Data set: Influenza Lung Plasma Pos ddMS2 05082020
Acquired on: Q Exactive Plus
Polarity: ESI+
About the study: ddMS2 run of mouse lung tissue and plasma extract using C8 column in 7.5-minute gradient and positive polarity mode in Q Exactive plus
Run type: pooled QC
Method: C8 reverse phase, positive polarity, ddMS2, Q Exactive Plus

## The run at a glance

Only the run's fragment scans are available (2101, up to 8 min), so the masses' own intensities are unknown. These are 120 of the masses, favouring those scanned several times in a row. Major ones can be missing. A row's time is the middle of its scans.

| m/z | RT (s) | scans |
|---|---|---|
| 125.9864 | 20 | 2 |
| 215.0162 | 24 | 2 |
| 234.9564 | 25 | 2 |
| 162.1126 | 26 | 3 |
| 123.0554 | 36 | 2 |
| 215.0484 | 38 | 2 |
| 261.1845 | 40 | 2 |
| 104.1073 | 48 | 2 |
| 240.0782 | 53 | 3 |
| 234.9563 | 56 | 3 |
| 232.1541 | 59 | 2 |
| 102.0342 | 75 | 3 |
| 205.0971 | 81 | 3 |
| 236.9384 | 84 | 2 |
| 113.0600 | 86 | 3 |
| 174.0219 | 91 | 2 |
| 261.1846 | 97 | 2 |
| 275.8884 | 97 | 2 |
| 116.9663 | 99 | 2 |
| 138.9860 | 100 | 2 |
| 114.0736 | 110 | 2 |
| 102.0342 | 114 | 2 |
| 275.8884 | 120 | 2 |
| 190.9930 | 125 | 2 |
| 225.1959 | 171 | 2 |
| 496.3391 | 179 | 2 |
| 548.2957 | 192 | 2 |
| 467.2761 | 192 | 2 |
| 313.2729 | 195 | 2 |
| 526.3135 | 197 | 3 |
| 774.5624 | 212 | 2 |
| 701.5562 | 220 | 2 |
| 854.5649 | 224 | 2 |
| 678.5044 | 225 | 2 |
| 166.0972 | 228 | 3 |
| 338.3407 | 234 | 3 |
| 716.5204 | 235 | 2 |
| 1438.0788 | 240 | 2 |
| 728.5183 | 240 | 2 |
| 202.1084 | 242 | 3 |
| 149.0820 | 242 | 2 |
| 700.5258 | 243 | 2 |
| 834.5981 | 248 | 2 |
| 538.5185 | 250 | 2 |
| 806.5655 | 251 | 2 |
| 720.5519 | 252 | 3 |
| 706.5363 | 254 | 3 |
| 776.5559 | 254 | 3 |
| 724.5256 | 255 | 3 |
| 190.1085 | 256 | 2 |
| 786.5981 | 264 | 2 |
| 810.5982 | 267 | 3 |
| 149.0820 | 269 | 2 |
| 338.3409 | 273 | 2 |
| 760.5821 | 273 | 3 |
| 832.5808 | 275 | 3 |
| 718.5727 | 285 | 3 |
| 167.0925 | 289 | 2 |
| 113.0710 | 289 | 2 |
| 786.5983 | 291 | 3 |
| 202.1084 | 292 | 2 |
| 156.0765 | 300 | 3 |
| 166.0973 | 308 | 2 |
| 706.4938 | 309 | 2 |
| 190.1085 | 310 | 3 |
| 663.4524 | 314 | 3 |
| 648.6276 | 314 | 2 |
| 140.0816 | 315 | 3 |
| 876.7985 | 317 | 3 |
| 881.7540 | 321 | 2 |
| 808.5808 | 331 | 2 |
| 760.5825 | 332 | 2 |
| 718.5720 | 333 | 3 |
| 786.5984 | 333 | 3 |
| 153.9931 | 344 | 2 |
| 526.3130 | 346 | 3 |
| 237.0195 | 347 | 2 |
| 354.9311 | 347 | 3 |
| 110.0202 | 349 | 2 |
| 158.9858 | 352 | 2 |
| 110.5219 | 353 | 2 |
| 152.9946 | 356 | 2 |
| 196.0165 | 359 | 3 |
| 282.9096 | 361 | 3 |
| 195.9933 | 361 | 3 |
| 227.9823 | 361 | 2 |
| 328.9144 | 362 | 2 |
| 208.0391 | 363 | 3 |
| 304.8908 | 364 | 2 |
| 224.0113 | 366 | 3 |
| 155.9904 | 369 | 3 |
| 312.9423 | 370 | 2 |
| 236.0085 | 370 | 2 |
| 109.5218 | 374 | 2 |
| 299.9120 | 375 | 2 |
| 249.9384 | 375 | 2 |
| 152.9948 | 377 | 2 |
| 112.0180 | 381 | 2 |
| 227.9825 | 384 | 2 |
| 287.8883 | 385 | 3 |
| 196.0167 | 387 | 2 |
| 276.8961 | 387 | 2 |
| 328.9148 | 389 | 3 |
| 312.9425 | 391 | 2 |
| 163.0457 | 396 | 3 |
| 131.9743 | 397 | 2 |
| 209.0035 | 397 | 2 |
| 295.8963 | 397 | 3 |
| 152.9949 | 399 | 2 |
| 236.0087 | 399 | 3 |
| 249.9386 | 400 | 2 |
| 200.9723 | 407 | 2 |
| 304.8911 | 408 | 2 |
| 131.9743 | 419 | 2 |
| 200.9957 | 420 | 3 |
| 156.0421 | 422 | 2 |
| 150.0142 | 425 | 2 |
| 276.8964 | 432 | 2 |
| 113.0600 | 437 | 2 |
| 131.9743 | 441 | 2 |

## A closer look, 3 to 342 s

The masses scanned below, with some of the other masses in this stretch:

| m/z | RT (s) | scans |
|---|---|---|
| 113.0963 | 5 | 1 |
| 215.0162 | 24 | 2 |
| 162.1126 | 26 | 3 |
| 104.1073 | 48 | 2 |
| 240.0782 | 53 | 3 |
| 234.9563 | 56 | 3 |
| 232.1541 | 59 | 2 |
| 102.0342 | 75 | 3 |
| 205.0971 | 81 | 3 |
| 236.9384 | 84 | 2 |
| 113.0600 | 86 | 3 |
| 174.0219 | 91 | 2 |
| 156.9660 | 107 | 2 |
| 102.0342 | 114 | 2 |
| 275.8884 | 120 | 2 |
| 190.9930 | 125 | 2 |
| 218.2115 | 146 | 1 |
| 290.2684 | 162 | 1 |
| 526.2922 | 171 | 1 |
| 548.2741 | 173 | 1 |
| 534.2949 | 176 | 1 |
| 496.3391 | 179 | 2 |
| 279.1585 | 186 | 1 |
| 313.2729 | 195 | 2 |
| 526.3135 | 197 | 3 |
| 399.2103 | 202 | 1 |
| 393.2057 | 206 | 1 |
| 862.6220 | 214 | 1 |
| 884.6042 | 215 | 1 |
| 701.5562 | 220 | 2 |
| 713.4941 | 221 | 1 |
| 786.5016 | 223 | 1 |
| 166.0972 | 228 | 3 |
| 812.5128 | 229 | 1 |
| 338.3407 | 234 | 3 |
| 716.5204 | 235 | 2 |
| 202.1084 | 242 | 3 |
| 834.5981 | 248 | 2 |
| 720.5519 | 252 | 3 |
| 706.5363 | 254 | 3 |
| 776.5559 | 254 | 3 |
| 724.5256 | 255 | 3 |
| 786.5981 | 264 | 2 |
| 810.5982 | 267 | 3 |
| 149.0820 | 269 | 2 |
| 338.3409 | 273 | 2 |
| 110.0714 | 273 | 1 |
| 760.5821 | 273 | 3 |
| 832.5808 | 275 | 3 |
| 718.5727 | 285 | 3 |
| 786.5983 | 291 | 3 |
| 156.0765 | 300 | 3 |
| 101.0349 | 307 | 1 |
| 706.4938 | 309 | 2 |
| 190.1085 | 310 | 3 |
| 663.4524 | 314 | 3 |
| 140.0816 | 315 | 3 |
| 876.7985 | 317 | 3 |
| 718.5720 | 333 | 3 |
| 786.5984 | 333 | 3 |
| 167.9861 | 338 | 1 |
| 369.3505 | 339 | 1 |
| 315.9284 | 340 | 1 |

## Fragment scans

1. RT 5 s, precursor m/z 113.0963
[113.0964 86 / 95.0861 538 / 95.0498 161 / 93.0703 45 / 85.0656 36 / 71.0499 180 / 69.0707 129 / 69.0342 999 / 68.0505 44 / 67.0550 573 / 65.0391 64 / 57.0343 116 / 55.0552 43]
Assigned ions: 95.0861 C7H11+, 69.0342 C4H5O+, 67.0550 C5H7+. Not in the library, but it fragments like Isophorone (CC1=CC(=O)CC(C)(C)C1) offset by -26.0157 = -C2H2. Formula C7H12O, [M+H]+. Probably C2H2 fewer; the site is not known. The link is tentative.

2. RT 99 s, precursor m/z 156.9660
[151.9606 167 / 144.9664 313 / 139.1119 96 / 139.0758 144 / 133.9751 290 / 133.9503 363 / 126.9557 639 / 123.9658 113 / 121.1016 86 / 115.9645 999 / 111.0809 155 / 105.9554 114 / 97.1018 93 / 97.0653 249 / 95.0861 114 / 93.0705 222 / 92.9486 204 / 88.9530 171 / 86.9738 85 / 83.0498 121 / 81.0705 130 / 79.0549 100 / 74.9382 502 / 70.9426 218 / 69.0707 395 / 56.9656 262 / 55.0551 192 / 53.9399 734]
Likely inorganic or metal-containing ion.

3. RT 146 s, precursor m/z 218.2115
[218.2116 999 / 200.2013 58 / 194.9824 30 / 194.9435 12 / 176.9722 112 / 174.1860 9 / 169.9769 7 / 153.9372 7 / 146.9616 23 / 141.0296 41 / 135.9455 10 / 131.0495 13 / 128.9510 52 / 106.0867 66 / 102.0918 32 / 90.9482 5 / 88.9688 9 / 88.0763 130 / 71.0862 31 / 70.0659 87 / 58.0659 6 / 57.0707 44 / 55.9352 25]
Fragments: 200.2013 C12H26NO+, 174.1860 C10H24NO+, 71.0862 C5H11+, 57.0707 C4H9+. Composition C12H28NO2+; not identified further.

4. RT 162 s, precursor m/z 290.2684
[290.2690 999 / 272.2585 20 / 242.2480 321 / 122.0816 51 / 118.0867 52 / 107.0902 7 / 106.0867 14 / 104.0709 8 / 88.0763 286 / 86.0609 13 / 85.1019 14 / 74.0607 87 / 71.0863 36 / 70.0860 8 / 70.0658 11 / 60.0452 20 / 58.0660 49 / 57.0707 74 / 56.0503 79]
Fragments: 242.2480 C15H32NO+, 88.0763 C4H10NO+, 74.0607 C3H8NO+, 56.0503 C3H6N+. Composition C16H36NO3+; not identified further.

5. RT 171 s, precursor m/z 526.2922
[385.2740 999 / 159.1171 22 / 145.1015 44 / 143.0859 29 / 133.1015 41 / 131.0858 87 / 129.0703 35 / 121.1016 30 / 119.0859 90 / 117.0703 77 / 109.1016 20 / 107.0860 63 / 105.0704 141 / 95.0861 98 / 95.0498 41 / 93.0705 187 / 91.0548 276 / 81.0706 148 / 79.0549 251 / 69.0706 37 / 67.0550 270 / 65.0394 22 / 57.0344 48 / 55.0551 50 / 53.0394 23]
Fragments are those of a lysophosphatidylethanolamine. Mass fits LPE 22:6, C27H44NO7P, as [M+H]+.

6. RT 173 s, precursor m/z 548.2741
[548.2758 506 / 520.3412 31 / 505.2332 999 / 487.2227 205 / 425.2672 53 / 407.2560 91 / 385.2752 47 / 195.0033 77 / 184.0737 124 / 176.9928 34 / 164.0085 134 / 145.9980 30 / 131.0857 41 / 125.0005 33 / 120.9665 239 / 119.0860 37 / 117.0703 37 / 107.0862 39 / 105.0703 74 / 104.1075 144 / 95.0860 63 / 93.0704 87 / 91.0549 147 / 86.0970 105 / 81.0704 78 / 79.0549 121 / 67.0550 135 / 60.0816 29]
Comes out with scan 5, and together they fit one molecule, C27H44NO7P, as [M+H]+ there and [M+Na]+ here. That would make the ion C27H44NNaO7P+.

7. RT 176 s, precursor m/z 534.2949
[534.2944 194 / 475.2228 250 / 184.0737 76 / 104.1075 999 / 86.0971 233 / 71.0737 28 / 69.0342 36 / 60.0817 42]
Mass differences fit C3H9N to 475.2228. Likely the lipid LPC 16:0 (C24H50NO7P, [M+K]+).

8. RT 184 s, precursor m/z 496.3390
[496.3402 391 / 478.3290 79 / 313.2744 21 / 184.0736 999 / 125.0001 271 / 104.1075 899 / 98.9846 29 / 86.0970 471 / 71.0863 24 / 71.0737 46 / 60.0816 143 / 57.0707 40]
Appears at about the same time as scan 7, and together they fit one molecule, C24H50NO7P, as [M+K]+ there and [M+H]+ here. Fragments are those of a lysophosphatidylcholine. Mass fits LPC 16:0, C24H50NO7P, as [M+H]+.

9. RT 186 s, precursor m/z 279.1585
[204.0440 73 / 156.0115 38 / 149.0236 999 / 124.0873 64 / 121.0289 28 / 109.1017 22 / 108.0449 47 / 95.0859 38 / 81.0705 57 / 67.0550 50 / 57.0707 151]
By mass alone: 124.0873 C6H10N3+, 81.0705 C6H9+, 57.0707 C4H9+. Formula candidates: C16H23O4+, score 0.44. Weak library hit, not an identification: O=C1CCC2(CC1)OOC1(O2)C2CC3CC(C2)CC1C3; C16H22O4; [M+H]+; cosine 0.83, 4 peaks.

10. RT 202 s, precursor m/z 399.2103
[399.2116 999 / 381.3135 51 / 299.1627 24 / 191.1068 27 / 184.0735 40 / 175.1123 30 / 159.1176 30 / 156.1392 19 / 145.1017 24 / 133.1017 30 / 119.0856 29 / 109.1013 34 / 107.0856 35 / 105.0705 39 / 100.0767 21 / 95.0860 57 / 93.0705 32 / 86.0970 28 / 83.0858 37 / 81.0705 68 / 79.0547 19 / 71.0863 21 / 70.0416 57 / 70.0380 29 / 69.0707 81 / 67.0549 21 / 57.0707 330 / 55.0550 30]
By mass alone: 105.0705 C8H9+, 95.0860 C7H11+, 81.0705 C6H9+, 69.0707 C5H9+, 57.0707 C4H9+. No formula scored well. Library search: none.

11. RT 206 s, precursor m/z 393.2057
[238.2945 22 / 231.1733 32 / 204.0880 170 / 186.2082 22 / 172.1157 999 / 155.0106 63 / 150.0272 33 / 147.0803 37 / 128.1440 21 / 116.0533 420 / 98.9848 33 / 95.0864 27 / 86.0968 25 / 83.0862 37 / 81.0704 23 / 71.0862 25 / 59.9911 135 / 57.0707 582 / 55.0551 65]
C18H37N2OS3+; most likely C18H36N2OS3 as [M+H]+. No structure assigned.
Possible structures for C18H36N2OS3 [M+H]+ (probability): 16% CCCCN(CCCC)C(=O)SSC(=S)N(CCCC)CCCC (in silico); 3% CCCCN(CCCC)C(=S)S(=O)C(=S)N(CCCC)CCCC (in silico); 81% not listed

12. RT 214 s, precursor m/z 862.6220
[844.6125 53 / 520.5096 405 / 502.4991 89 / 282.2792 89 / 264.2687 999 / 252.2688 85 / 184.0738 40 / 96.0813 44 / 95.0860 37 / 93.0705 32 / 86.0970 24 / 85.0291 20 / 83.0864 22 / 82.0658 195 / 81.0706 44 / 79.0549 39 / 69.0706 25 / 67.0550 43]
[M+H]+ of C46H87NO13. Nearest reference: Hex2Cer 18:1;O2/16:0; the fit is partial. Double-bond positions are not determined.

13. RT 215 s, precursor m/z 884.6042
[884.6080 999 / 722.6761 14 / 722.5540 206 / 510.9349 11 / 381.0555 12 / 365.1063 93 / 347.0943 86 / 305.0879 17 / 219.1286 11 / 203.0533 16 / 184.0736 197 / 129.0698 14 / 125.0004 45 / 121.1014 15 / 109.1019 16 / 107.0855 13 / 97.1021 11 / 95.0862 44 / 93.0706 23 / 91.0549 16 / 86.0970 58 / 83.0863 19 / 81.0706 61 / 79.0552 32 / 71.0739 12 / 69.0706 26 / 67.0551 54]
Elutes with scan 12, and the two masses fit one molecule, C46H87NO13, as [M+H]+ there and [M+Na]+ here. From this scan alone: Mass differences fit C6H10O5 to 722.5540. By mass alone: 95.0862 C7H11+, 86.0970 C5H12N+, 81.0706 C6H9+, 79.0552 C6H7+, 67.0551 C5H7+. No formula scored well. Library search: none.

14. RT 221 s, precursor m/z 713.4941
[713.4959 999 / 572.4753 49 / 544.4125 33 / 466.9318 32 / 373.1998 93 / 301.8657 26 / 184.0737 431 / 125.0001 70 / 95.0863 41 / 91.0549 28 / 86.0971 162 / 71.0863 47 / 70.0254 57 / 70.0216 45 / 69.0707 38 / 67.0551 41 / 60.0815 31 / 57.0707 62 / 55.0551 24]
By mass alone: 95.0863 C7H11+, 86.0971 C5H12N+, 71.0863 C5H11+, 67.0551 C5H7+, 57.0707 C4H9+. No formula scored well. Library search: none.

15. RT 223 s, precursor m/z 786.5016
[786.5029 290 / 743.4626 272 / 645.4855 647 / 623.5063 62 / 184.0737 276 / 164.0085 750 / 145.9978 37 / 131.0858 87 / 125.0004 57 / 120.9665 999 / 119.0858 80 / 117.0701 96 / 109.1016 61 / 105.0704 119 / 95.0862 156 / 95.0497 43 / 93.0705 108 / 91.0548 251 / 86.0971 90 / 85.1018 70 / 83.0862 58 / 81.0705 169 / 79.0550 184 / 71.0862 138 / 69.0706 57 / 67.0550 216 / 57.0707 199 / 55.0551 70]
Mass differences fit C2H8NO4P to 645.4855. Fragments: 743.4626 C41H69NaO8P+, 164.0085 C2H8NNaO4P+, 91.0548 C7H7+, 79.0550 C6H7+, 67.0550 C5H7+, 57.0707 C4H9+. Composition C43H74NNaO8P+; not identified further.

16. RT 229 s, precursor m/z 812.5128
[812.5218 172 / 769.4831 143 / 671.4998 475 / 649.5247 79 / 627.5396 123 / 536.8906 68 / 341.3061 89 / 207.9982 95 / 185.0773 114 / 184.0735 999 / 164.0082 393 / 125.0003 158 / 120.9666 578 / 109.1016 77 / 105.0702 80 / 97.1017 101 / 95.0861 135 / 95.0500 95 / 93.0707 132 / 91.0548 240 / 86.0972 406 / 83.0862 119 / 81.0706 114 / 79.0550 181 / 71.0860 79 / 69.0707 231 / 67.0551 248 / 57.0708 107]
Mass differences fit C2H8NO4P to 671.4998. By mass alone: 91.0548 C7H7+, 86.0972 C5H12N+, 79.0550 C6H7+, 69.0707 C5H9+, 67.0551 C5H7+. Often a marker: 91.0548 (benzyl or tropylium); isomers are possible. No formula scored well. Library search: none.

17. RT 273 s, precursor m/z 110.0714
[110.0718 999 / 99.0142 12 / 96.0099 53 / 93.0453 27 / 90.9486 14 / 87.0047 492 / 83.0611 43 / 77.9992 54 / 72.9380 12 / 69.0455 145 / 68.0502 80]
Fragment formulas: 83.0611 C4H7N2+, 69.0455 C3H5N2+, 68.0502 C4H6N+. C5H8N3+; most likely C5H7N3 as [M+H]+. No structure assigned.

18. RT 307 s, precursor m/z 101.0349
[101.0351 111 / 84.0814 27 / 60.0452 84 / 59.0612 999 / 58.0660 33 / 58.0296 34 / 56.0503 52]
No formula scored well. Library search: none.

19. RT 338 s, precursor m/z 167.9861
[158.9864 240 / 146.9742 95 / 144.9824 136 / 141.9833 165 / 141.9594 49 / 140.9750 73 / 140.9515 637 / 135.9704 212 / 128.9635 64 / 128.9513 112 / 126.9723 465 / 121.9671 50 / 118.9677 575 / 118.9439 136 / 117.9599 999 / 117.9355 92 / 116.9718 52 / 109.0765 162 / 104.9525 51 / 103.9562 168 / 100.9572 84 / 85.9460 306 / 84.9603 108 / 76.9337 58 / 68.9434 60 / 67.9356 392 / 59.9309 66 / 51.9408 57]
Likely inorganic or metal-containing ion.

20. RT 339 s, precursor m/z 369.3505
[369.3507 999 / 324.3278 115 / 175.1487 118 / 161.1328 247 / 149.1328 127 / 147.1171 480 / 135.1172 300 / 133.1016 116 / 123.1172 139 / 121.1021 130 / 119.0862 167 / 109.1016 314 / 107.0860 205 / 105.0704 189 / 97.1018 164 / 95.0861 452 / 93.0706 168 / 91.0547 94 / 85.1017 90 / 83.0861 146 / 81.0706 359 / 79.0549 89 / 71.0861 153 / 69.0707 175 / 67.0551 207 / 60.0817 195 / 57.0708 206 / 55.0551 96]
By mass alone: 147.1171 C11H15+, 135.1172 C10H15+, 109.1016 C8H13+, 95.0861 C7H11+, 81.0706 C6H9+. No formula scored well. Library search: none.

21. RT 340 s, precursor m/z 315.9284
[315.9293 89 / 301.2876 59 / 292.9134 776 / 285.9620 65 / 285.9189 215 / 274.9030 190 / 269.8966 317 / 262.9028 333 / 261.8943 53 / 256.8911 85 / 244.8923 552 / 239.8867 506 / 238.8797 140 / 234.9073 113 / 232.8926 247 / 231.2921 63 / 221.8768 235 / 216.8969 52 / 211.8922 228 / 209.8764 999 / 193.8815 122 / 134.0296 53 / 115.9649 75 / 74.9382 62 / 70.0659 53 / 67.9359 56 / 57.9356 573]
Likely inorganic or metal-containing ion.

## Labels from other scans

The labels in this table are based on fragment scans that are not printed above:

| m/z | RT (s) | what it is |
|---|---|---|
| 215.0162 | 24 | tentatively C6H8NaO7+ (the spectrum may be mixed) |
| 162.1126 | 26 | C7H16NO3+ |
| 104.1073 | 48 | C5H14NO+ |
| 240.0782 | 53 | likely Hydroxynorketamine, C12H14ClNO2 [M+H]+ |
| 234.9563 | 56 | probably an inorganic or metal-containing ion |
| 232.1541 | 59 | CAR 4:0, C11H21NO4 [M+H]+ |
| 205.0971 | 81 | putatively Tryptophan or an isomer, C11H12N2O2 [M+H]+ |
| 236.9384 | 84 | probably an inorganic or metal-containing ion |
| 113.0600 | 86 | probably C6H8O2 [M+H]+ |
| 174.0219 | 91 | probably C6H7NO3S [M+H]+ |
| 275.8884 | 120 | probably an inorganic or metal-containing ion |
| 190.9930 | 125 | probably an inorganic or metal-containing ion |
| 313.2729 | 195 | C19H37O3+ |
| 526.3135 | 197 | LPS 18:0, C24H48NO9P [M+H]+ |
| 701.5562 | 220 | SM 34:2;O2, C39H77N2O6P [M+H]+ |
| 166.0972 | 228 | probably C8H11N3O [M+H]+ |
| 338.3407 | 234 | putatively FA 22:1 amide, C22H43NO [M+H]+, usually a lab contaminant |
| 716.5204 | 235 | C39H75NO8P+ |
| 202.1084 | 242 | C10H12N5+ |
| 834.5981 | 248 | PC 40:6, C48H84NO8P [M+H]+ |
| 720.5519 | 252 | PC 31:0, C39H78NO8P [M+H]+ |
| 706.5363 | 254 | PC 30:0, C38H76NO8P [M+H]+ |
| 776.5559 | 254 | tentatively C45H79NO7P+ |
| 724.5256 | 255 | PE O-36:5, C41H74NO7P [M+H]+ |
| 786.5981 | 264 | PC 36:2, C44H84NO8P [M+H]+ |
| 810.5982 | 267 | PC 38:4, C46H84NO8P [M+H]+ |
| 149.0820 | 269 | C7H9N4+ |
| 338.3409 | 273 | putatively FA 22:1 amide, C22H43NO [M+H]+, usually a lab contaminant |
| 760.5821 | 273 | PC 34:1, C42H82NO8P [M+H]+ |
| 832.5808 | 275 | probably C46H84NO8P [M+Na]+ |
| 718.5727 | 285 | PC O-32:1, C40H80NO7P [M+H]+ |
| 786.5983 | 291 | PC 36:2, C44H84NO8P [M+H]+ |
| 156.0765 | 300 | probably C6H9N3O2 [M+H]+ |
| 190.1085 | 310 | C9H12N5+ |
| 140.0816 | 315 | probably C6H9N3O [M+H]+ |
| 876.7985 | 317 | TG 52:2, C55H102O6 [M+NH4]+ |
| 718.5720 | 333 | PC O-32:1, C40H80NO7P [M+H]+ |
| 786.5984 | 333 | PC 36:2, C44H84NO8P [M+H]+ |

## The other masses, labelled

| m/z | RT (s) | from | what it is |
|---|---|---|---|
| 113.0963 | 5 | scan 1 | probably C7H12O [M+H]+ |
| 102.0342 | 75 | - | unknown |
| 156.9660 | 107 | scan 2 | probably an inorganic or metal-containing ion |
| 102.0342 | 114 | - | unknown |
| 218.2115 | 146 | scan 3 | C12H28NO2+ |
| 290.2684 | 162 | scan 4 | C16H36NO3+ |
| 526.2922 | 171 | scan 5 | LPE 22:6, C27H44NO7P [M+H]+ |
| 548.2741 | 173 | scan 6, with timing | probably [M+Na]+ of the molecule that gives 526.2922 (LPE 22:6) |
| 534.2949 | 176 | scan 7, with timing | probably [M+K]+ of the molecule that gives 496.3391 (LPC 16:0) |
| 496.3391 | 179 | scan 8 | LPC 16:0, C24H50NO7P [M+H]+ |
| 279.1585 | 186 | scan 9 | unknown |
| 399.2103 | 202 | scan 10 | unknown |
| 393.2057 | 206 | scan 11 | probably C18H36N2OS3 [M+H]+ |
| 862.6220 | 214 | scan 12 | tentatively Hex2Cer 18:1;O2/16:0 or an isomer, C46H87NO13 [M+H]+ |
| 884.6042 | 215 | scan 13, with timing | probably [M+Na]+ of the molecule that gives 862.6220 (tentatively Hex2Cer 18:1;O2/16:0 or an isomer) |
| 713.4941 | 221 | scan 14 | unknown |
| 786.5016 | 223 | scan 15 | C43H74NNaO8P+ |
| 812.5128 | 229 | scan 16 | unknown |
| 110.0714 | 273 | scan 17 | probably C5H7N3 [M+H]+ |
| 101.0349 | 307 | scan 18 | unknown |
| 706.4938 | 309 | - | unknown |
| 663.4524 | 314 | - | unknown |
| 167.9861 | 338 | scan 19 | probably an inorganic or metal-containing ion |
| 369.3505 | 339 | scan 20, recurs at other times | unknown (perhaps background, or a peak's tail) |
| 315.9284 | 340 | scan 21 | probably an inorganic or metal-containing ion |

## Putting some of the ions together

- At 171 s, 2 masses probably come from one molecule, LPE 22:6 (C27H44NO7P): 526.2922 [M+H]+ and 548.2741 [M+Na]+.
- At 179 s, 2 masses probably come from one molecule, LPC 16:0 (C24H50NO7P): 496.3391 [M+H]+ and 534.2949 [M+K]+.
- At 214 s, 2 masses probably come from one molecule, tentatively Hex2Cer 18:1;O2/16:0 or an isomer (C46H87NO13): 862.6220 [M+H]+ and 884.6042 [M+Na]+.